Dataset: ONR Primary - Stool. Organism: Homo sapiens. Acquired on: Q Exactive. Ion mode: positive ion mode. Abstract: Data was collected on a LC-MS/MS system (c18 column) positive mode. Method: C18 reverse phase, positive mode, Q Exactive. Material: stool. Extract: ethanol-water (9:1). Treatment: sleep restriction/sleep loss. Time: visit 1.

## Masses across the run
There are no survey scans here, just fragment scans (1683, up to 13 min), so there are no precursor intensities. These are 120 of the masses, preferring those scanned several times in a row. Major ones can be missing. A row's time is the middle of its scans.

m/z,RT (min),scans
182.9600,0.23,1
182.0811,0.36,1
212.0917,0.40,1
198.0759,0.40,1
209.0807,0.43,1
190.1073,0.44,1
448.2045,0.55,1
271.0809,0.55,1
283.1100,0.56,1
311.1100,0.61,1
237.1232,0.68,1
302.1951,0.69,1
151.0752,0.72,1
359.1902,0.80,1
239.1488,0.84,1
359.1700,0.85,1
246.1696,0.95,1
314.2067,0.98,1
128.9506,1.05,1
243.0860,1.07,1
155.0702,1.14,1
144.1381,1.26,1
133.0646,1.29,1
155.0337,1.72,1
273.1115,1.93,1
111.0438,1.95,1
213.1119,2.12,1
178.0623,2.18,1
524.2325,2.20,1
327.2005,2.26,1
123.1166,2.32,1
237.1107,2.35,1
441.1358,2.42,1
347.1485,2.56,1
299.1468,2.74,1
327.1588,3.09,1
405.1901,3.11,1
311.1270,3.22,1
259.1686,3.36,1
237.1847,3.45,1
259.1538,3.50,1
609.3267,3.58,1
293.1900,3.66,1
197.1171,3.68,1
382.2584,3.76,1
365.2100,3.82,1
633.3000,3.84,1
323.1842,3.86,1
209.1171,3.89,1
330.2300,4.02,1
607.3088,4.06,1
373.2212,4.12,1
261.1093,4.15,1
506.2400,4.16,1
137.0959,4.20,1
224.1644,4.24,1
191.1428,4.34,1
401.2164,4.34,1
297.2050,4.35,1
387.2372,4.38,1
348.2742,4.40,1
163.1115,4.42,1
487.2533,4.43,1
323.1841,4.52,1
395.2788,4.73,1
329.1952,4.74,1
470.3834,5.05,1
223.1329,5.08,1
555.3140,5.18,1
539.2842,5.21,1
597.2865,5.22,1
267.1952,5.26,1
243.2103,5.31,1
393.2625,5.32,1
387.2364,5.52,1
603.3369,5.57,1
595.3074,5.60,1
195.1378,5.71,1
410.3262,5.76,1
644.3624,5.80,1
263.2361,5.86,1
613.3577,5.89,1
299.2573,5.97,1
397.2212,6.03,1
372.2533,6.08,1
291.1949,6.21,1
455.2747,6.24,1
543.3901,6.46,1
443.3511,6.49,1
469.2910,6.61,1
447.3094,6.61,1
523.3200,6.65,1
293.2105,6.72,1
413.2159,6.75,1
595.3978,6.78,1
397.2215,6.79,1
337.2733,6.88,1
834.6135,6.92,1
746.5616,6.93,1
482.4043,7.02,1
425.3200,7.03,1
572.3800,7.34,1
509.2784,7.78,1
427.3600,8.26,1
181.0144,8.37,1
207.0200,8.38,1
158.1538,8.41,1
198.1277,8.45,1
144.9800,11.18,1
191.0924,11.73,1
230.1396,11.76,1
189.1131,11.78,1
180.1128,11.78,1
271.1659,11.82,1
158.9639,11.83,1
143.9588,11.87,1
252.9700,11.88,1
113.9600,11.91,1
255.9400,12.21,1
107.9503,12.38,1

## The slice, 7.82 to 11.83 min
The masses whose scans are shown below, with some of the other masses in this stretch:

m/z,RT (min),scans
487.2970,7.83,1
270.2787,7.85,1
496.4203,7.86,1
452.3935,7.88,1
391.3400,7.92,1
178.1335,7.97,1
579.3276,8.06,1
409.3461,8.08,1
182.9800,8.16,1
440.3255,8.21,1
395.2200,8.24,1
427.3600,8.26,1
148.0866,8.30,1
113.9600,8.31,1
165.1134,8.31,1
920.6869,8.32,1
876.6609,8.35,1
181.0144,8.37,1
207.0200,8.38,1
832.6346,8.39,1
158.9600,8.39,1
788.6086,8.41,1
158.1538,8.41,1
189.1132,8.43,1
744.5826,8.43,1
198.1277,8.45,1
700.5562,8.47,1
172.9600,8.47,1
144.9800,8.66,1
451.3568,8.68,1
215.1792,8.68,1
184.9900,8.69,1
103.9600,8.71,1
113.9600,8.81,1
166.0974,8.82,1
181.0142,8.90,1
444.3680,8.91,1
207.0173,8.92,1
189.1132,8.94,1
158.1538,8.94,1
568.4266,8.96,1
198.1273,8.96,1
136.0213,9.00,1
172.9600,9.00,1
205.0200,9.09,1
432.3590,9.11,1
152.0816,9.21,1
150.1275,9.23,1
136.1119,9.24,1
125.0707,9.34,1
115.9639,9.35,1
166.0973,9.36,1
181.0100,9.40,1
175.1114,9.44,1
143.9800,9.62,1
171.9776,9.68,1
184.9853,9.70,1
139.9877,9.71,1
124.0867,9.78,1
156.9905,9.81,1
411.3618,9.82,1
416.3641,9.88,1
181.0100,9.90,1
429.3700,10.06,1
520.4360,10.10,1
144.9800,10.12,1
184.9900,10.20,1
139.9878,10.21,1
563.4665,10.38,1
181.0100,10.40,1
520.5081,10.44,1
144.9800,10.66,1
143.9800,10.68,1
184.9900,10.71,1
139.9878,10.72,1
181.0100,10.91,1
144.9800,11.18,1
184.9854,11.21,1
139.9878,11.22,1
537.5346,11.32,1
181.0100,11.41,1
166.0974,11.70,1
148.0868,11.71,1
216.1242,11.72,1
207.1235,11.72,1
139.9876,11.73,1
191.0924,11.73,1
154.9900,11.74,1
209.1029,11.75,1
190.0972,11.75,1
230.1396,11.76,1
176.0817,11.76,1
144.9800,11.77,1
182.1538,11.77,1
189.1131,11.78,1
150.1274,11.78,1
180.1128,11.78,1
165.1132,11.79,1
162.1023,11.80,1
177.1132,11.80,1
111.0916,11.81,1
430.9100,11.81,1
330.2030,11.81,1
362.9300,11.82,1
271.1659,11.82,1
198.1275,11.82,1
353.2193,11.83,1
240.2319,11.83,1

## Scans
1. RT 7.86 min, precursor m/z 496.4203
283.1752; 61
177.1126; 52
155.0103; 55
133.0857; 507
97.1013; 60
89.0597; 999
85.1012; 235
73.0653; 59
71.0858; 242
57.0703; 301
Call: Peaks explained: 283.1752 C12H27O7+, 97.1013 C7H13+, 85.1012 C6H13+, 73.0653 C4H9O+, 71.0858 C5H11+, 57.0703 C4H9+. C26H58NO7+; most likely C26H54O7 as [M+NH4]+. No structure assigned. (p = 0.98). Likely class: Organooxygen compounds.
Chance of each structure for C26H54O7 [M+NH4]+:
  3,6,9,12,15,18-Hexaoxadotriacontan-1-ol, CCCCCCCCCCCCCCOCCOCCOCCOCCOCCOCCO (0.53)
  other (0.47)

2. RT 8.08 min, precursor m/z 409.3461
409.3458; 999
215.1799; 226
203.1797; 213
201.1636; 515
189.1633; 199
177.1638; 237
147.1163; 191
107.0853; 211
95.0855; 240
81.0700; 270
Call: The ion is C29H45O+. (p = 1.00)

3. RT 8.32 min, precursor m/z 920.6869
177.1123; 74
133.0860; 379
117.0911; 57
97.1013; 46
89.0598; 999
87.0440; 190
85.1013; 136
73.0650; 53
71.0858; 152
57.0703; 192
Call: Assigned ions: 133.0860 C6H13O3+, 89.0598 C4H9O2+, 57.0703 C4H9+. C46H98NO16+; most likely C46H94O16 as [M+NH4]+. No structure assigned. (p = 0.92) Likely class: Organooxygen compounds.

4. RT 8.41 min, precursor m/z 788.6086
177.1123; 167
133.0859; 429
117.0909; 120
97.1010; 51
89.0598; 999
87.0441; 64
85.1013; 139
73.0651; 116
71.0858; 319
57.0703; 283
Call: C40H86NO13+; most likely C40H82O13 as [M+NH4]+. No structure assigned. (p = 0.98) Likely class: Organooxygen compounds.

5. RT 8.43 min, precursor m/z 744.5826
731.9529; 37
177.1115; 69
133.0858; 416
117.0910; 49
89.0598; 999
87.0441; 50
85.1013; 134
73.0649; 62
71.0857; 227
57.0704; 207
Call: Peaks explained: 133.0858 C6H13O3+, 89.0598 C4H9O2+, 71.0857 C5H11+. C38H82NO12+; most likely C38H78O12 as [M+NH4]+. No structure assigned. (p = 0.96). Likely class: Organooxygen compounds.
Chance of each structure for C38H78O12 [M+NH4]+:
  CCCCCCCCCCCCCCCCOCCOCCOCCOCCOCCOCCOCCOCCOCCOCCOCCO (0.44)
  other (0.56)

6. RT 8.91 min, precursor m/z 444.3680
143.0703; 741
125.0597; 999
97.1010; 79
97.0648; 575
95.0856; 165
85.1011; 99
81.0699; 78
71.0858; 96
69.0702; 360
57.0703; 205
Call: The ion is C25H50NO5+. (p = 1.00) Likely class: Fatty Acyls.

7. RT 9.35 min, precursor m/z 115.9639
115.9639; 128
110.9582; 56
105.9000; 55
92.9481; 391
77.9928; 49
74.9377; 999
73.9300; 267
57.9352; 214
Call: Likely inorganic or metal-containing ion. (p = 0.80)

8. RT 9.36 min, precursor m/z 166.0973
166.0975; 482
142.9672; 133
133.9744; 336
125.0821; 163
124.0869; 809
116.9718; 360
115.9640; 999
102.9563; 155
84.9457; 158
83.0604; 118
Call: Losses from the precursor: C2H2O to 124.0869. The ion is C8H12N3O+. A better scan would help confirm this. Much of the strong signal is not assigned to this ion.

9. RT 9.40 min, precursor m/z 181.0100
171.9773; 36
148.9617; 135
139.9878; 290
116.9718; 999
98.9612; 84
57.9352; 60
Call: Likely inorganic or metal-containing ion. (p = 0.80)

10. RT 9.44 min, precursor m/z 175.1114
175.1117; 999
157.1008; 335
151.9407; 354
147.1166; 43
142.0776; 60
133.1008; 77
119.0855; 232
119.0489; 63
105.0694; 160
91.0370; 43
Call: Losses from the precursor: H2O to 157.1008, CO to 147.1166, C2H2O to 133.1008, C4H8 to 119.0489. The ion is C12H15O+. (p = 1.00)

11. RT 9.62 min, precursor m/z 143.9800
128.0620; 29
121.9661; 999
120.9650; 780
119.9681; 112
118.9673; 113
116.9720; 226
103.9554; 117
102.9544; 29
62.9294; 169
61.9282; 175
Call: Likely inorganic or metal-containing ion. (p = 0.80)

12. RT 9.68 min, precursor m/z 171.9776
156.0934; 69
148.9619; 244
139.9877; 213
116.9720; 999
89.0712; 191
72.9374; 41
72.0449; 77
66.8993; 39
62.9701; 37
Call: Not annotated.

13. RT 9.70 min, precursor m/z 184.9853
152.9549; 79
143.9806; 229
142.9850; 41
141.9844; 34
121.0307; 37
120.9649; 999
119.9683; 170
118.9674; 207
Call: Likely inorganic or metal-containing ion. (p = 0.80)

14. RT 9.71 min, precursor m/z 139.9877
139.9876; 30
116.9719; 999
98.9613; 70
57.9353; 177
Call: Likely inorganic or metal-containing ion. (p = 0.80)

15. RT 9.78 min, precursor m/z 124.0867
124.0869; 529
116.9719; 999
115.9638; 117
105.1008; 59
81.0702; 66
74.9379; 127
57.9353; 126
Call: Likely inorganic or metal-containing ion. (p = 0.80)

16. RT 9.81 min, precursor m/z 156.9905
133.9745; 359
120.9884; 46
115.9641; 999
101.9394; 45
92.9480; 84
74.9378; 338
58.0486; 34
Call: Likely inorganic or metal-containing ion. (p = 0.80)

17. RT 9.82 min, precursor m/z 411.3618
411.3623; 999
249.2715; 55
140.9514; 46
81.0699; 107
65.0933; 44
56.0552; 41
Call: Ion formula probably C29H47O+.

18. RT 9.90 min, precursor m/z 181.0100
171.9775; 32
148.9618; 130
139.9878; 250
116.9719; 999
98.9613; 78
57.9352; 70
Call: Likely inorganic or metal-containing ion. (p = 0.80)

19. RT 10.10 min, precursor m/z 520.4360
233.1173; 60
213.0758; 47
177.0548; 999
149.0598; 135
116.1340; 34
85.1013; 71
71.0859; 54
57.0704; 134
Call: Peaks explained: 177.0548 C10H9O3+, 149.0598 C9H9O2+, 85.1013 C6H13+, 57.0704 C4H9+. C32H58NO4+; most likely C32H54O4 as [M+NH4]+. No structure assigned. (p = 0.99)

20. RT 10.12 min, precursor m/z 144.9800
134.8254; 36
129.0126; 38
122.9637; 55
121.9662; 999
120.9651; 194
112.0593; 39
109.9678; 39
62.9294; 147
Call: Likely inorganic or metal-containing ion. (p = 0.65)

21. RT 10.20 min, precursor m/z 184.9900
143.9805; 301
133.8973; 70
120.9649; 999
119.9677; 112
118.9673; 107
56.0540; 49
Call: Likely inorganic or metal-containing ion. (p = 0.80)

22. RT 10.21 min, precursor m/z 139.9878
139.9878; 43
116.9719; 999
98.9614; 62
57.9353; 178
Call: Likely inorganic or metal-containing ion. (p = 0.80)

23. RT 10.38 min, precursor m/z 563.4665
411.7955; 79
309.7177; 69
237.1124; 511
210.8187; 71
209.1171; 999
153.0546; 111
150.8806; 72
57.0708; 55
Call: C35H63O5+; most likely C35H62O5 as [M+H]+. No structure assigned. (p = 0.93)

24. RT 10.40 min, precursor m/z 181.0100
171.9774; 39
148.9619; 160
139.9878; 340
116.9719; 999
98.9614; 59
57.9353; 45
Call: Likely inorganic or metal-containing ion. (p = 0.80)

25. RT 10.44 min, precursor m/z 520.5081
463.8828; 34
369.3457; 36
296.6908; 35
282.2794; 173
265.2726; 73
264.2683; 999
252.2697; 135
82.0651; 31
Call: Cer 18:1;O2/16:0, C34H67NO3, [M+H-H2O]+; ceramide by its class-specific fragments.

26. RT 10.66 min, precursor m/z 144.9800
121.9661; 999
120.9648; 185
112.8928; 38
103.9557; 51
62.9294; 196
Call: Likely inorganic or metal-containing ion. A better scan would help confirm this. (p = 0.78)

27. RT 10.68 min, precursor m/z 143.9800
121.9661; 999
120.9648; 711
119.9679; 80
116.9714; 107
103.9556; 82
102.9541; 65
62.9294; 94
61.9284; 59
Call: Likely inorganic or metal-containing ion. (p = 0.80)

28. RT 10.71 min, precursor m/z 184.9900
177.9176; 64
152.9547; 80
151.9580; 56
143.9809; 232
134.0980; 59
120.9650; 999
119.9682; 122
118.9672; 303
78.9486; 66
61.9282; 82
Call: Likely inorganic or metal-containing ion. (p = 0.80)

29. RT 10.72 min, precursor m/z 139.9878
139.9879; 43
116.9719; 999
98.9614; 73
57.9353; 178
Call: Likely inorganic or metal-containing ion. (p = 0.80)

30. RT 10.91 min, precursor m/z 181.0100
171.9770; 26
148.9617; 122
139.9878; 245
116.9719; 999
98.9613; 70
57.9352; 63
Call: Likely inorganic or metal-containing ion. (p = 0.80)

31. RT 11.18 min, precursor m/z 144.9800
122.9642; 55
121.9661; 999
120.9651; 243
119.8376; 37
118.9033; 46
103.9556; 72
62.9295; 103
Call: Likely inorganic or metal-containing ion. (p = 0.80)

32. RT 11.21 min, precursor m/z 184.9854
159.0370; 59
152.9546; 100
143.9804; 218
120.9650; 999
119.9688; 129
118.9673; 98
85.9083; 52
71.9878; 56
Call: Likely inorganic or metal-containing ion. (p = 0.80)

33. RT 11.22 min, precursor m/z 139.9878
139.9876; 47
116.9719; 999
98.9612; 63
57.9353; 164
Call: Likely inorganic or metal-containing ion. (p = 0.80)

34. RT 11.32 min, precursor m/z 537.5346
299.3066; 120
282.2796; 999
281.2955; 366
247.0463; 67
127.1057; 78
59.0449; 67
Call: Fragments: 299.3066 C18H39N2O+, 282.2796 C18H36NO+, 281.2955 C18H37N2+. Likely N-[2-(hexadecanoylamino)ethyl]hexadecanamide, CCCCCCCCCCCCCCCC(=O)NCCNC(=O)CCCCCCCCCCCCCCC or a close isomer (C34H68N2O2, [M+H]+). (p = 0.72) Likely class: Fatty Acyls.

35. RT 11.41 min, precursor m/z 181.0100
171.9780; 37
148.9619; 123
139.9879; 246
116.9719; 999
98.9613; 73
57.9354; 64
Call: Likely inorganic or metal-containing ion. (p = 0.80)

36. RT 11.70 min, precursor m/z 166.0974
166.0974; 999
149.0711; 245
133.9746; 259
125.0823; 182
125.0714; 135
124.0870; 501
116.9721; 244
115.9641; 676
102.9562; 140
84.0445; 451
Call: Losses from the precursor: NH3 to 149.0711, C2H2O to 124.0870. The ion is C8H12N3O+. A better scan would help confirm this.

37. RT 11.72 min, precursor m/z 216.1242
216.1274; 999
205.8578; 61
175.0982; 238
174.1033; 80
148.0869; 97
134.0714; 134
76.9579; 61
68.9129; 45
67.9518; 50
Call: Small ions: 148.0869 C8H10N3+, 134.0714 C7H8N3+. Formula candidates: C11H14N5+, score 0.51. Top candidate: [M+H]+ of C11H13N5.

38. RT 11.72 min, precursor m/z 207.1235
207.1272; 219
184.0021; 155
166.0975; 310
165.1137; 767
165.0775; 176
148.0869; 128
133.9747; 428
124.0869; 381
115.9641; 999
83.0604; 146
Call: Losses from the precursor: C2H2O to 165.1137, C3H6 to 165.0775. The ion is C10H15N4O+. (p = 0.95)

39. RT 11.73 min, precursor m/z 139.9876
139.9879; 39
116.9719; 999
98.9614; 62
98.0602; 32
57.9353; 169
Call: Likely inorganic or metal-containing ion. (p = 0.80)

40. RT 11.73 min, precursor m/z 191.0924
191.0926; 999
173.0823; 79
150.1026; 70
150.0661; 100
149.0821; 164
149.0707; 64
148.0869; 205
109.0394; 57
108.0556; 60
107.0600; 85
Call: Fragment formulas: 173.0823 C9H9N4+, 150.0661 C7H8N3O+, 149.0821 C7H9N4+, 149.0707 C8H9N2O+, 148.0869 C8H10N3+, 107.0600 C6H7N2+. The ion is C9H11N4O+. (p = 1.00)

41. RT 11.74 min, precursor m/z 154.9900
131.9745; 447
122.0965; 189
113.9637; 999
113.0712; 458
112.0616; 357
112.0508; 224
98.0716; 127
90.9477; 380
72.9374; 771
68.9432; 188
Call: Likely inorganic or metal-containing ion. A better scan would help confirm this. (p = 0.78)

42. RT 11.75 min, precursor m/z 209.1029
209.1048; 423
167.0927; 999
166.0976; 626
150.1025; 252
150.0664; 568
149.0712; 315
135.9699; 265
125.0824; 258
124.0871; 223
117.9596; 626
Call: The ion is C9H13N4O2+. (p = 0.99).
Chance of each structure for C9H12N4O2 [M+H]+:
  N-(2-acetamido-6-methylpyrimidin-4-yl)acetamide, CC(=O)Nc1cc(C)nc(NC(C)=O)n1 (0.10)
  other (0.90)

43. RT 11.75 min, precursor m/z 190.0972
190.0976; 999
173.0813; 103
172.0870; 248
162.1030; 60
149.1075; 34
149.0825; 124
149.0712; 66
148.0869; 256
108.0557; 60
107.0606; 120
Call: Losses from the precursor: H2O to 172.0870, CO to 162.1030, C2H2O to 148.0869. C10H12N3O+; most likely C10H11N3O as [M+H]+. No structure assigned. (p = 0.78).
Chance of each structure for C10H11N3O [M+H]+:
  Cc1cc(C)n2c(=O)cc(C)nc2n1 (in silico) (0.10)
  other (0.90)

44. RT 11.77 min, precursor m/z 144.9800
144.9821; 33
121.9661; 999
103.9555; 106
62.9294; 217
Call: Likely inorganic or metal-containing ion. A better scan would help confirm this. (p = 0.78)

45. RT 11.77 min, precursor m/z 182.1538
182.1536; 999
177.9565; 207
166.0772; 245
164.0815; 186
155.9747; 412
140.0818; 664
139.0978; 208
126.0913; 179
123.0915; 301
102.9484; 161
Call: Losses from the precursor: C4H8 to 126.0913. Ion formula probably C11H20NO+. This spectrum alone may not be enough to confirm it.

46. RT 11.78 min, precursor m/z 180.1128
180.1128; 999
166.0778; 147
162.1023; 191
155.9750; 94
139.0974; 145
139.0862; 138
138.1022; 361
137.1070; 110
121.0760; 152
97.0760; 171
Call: The ion is C9H14N3O+. (p = 0.91)

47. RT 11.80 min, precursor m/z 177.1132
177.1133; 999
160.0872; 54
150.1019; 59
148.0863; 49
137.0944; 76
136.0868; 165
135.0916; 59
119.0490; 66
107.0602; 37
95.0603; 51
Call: Assigned ions: 150.1019 C8H12N3+, 136.0868 C7H10N3+, 135.0916 C8H11N2+. The ion is C9H13N4+. (p = 0.93)

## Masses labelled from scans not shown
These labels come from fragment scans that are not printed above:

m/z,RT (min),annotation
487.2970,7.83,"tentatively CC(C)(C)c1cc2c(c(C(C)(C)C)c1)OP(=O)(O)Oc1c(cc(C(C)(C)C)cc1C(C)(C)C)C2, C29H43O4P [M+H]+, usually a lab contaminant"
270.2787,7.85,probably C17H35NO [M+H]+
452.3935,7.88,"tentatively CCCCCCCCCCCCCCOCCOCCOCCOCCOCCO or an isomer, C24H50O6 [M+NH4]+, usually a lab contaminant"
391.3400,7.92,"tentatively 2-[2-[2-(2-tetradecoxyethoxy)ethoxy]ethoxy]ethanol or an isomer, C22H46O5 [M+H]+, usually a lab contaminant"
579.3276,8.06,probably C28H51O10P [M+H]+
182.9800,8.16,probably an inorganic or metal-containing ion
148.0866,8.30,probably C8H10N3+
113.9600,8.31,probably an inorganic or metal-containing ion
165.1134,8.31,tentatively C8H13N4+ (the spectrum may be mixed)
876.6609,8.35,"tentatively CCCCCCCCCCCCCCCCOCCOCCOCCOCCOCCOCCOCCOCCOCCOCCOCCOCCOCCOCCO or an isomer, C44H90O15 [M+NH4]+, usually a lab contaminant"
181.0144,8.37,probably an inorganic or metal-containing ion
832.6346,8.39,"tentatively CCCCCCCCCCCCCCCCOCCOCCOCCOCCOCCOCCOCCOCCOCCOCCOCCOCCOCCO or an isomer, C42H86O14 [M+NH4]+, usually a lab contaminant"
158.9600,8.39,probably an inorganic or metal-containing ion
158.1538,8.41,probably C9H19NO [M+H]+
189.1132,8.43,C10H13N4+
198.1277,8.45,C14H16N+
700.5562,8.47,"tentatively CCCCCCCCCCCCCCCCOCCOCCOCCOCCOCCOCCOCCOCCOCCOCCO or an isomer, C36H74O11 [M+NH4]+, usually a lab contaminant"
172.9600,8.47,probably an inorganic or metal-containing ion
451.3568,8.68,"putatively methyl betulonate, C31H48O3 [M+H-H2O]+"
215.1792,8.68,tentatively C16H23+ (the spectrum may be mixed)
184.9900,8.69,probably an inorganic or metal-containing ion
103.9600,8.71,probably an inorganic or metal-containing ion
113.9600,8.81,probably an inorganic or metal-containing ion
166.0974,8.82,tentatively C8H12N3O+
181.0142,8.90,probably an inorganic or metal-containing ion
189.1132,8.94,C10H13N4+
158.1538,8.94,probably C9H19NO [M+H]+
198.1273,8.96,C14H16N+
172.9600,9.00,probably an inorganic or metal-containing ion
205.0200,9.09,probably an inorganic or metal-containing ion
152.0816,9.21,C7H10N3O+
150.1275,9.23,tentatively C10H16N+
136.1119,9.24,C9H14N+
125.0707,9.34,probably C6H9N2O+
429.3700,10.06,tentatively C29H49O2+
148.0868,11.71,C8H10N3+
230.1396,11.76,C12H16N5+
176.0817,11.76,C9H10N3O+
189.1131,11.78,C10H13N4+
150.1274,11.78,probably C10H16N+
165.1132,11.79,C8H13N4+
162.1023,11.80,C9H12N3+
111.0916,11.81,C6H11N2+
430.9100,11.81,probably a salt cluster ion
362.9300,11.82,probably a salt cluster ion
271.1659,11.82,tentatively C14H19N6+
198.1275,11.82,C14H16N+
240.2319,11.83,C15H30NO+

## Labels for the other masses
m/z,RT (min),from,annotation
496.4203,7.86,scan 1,probably C26H54O7 [M+NH4]+
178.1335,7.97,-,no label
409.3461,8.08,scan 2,C29H45O+
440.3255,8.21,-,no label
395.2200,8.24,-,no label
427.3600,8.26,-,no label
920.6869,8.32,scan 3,probably C46H94O16 [M+NH4]+
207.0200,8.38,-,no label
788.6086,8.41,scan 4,probably C40H82O13 [M+NH4]+
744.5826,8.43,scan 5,probably C38H78O12 [M+NH4]+
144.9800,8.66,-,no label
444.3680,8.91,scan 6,C25H50NO5+
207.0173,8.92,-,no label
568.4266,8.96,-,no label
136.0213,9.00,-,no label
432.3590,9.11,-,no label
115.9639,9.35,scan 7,probably an inorganic or metal-containing ion
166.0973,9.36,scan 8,probably C8H12N3O+ (the spectrum may be mixed)
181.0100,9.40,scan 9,probably an inorganic or metal-containing ion
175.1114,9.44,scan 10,C12H15O+
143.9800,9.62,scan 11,probably an inorganic or metal-containing ion
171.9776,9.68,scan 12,no label
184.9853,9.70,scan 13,probably an inorganic or metal-containing ion
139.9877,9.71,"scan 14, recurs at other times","probably an inorganic or metal-containing ion (perhaps background, or a peak's tail)"
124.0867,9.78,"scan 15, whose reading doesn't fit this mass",no label
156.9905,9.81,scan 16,probably an inorganic or metal-containing ion
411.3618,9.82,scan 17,tentatively C29H47O+
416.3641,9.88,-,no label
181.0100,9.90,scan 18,probably an inorganic or metal-containing ion
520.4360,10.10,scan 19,probably C32H54O4 [M+NH4]+
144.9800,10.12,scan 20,probably an inorganic or metal-containing ion
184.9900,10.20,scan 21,probably an inorganic or metal-containing ion
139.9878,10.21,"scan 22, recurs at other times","probably an inorganic or metal-containing ion (perhaps background, or a peak's tail)"
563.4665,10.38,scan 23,probably C35H62O5 [M+H]+
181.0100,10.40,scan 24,probably an inorganic or metal-containing ion
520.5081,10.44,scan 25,"Cer 18:1;O2/16:0, C34H67NO3 [M+H-H2O]+"
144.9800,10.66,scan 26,probably an inorganic or metal-containing ion
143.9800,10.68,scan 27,probably an inorganic or metal-containing ion
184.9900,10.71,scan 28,probably an inorganic or metal-containing ion
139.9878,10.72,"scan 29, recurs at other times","probably an inorganic or metal-containing ion (perhaps background, or a peak's tail)"
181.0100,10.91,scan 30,probably an inorganic or metal-containing ion
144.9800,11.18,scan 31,probably an inorganic or metal-containing ion
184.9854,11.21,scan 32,probably an inorganic or metal-containing ion
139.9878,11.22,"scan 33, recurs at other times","probably an inorganic or metal-containing ion (perhaps background, or a peak's tail)"
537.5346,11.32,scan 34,"likely N-[2-(hexadecanoylamino)ethyl]hexadecanamide or an isomer, C34H68N2O2 [M+H]+, usually a lab contaminant"
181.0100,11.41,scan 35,probably an inorganic or metal-containing ion
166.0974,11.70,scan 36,probably C8H12N3O+
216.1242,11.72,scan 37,no label
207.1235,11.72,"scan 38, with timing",probably [M+NH4]+ of the molecule that gives 190.0972 (C10H11N3O)
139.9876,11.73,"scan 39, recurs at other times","probably an inorganic or metal-containing ion (perhaps background, or a peak's tail)"
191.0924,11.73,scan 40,C9H11N4O+
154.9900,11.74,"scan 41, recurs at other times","probably an inorganic or metal-containing ion (perhaps background, or a peak's tail)"
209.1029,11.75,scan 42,C9H13N4O2+
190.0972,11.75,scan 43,probably C10H11N3O [M+H]+
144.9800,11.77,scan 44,probably an inorganic or metal-containing ion
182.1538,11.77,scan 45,tentatively C11H20NO+
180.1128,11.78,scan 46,C9H14N3O+
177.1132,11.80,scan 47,C9H13N4+
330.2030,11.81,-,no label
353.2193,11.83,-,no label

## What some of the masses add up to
- At 11.75 min, 2 masses probably come from one molecule, C10H11N3O: 190.0972 [M+H]+ and 207.1235 [M+NH4]+.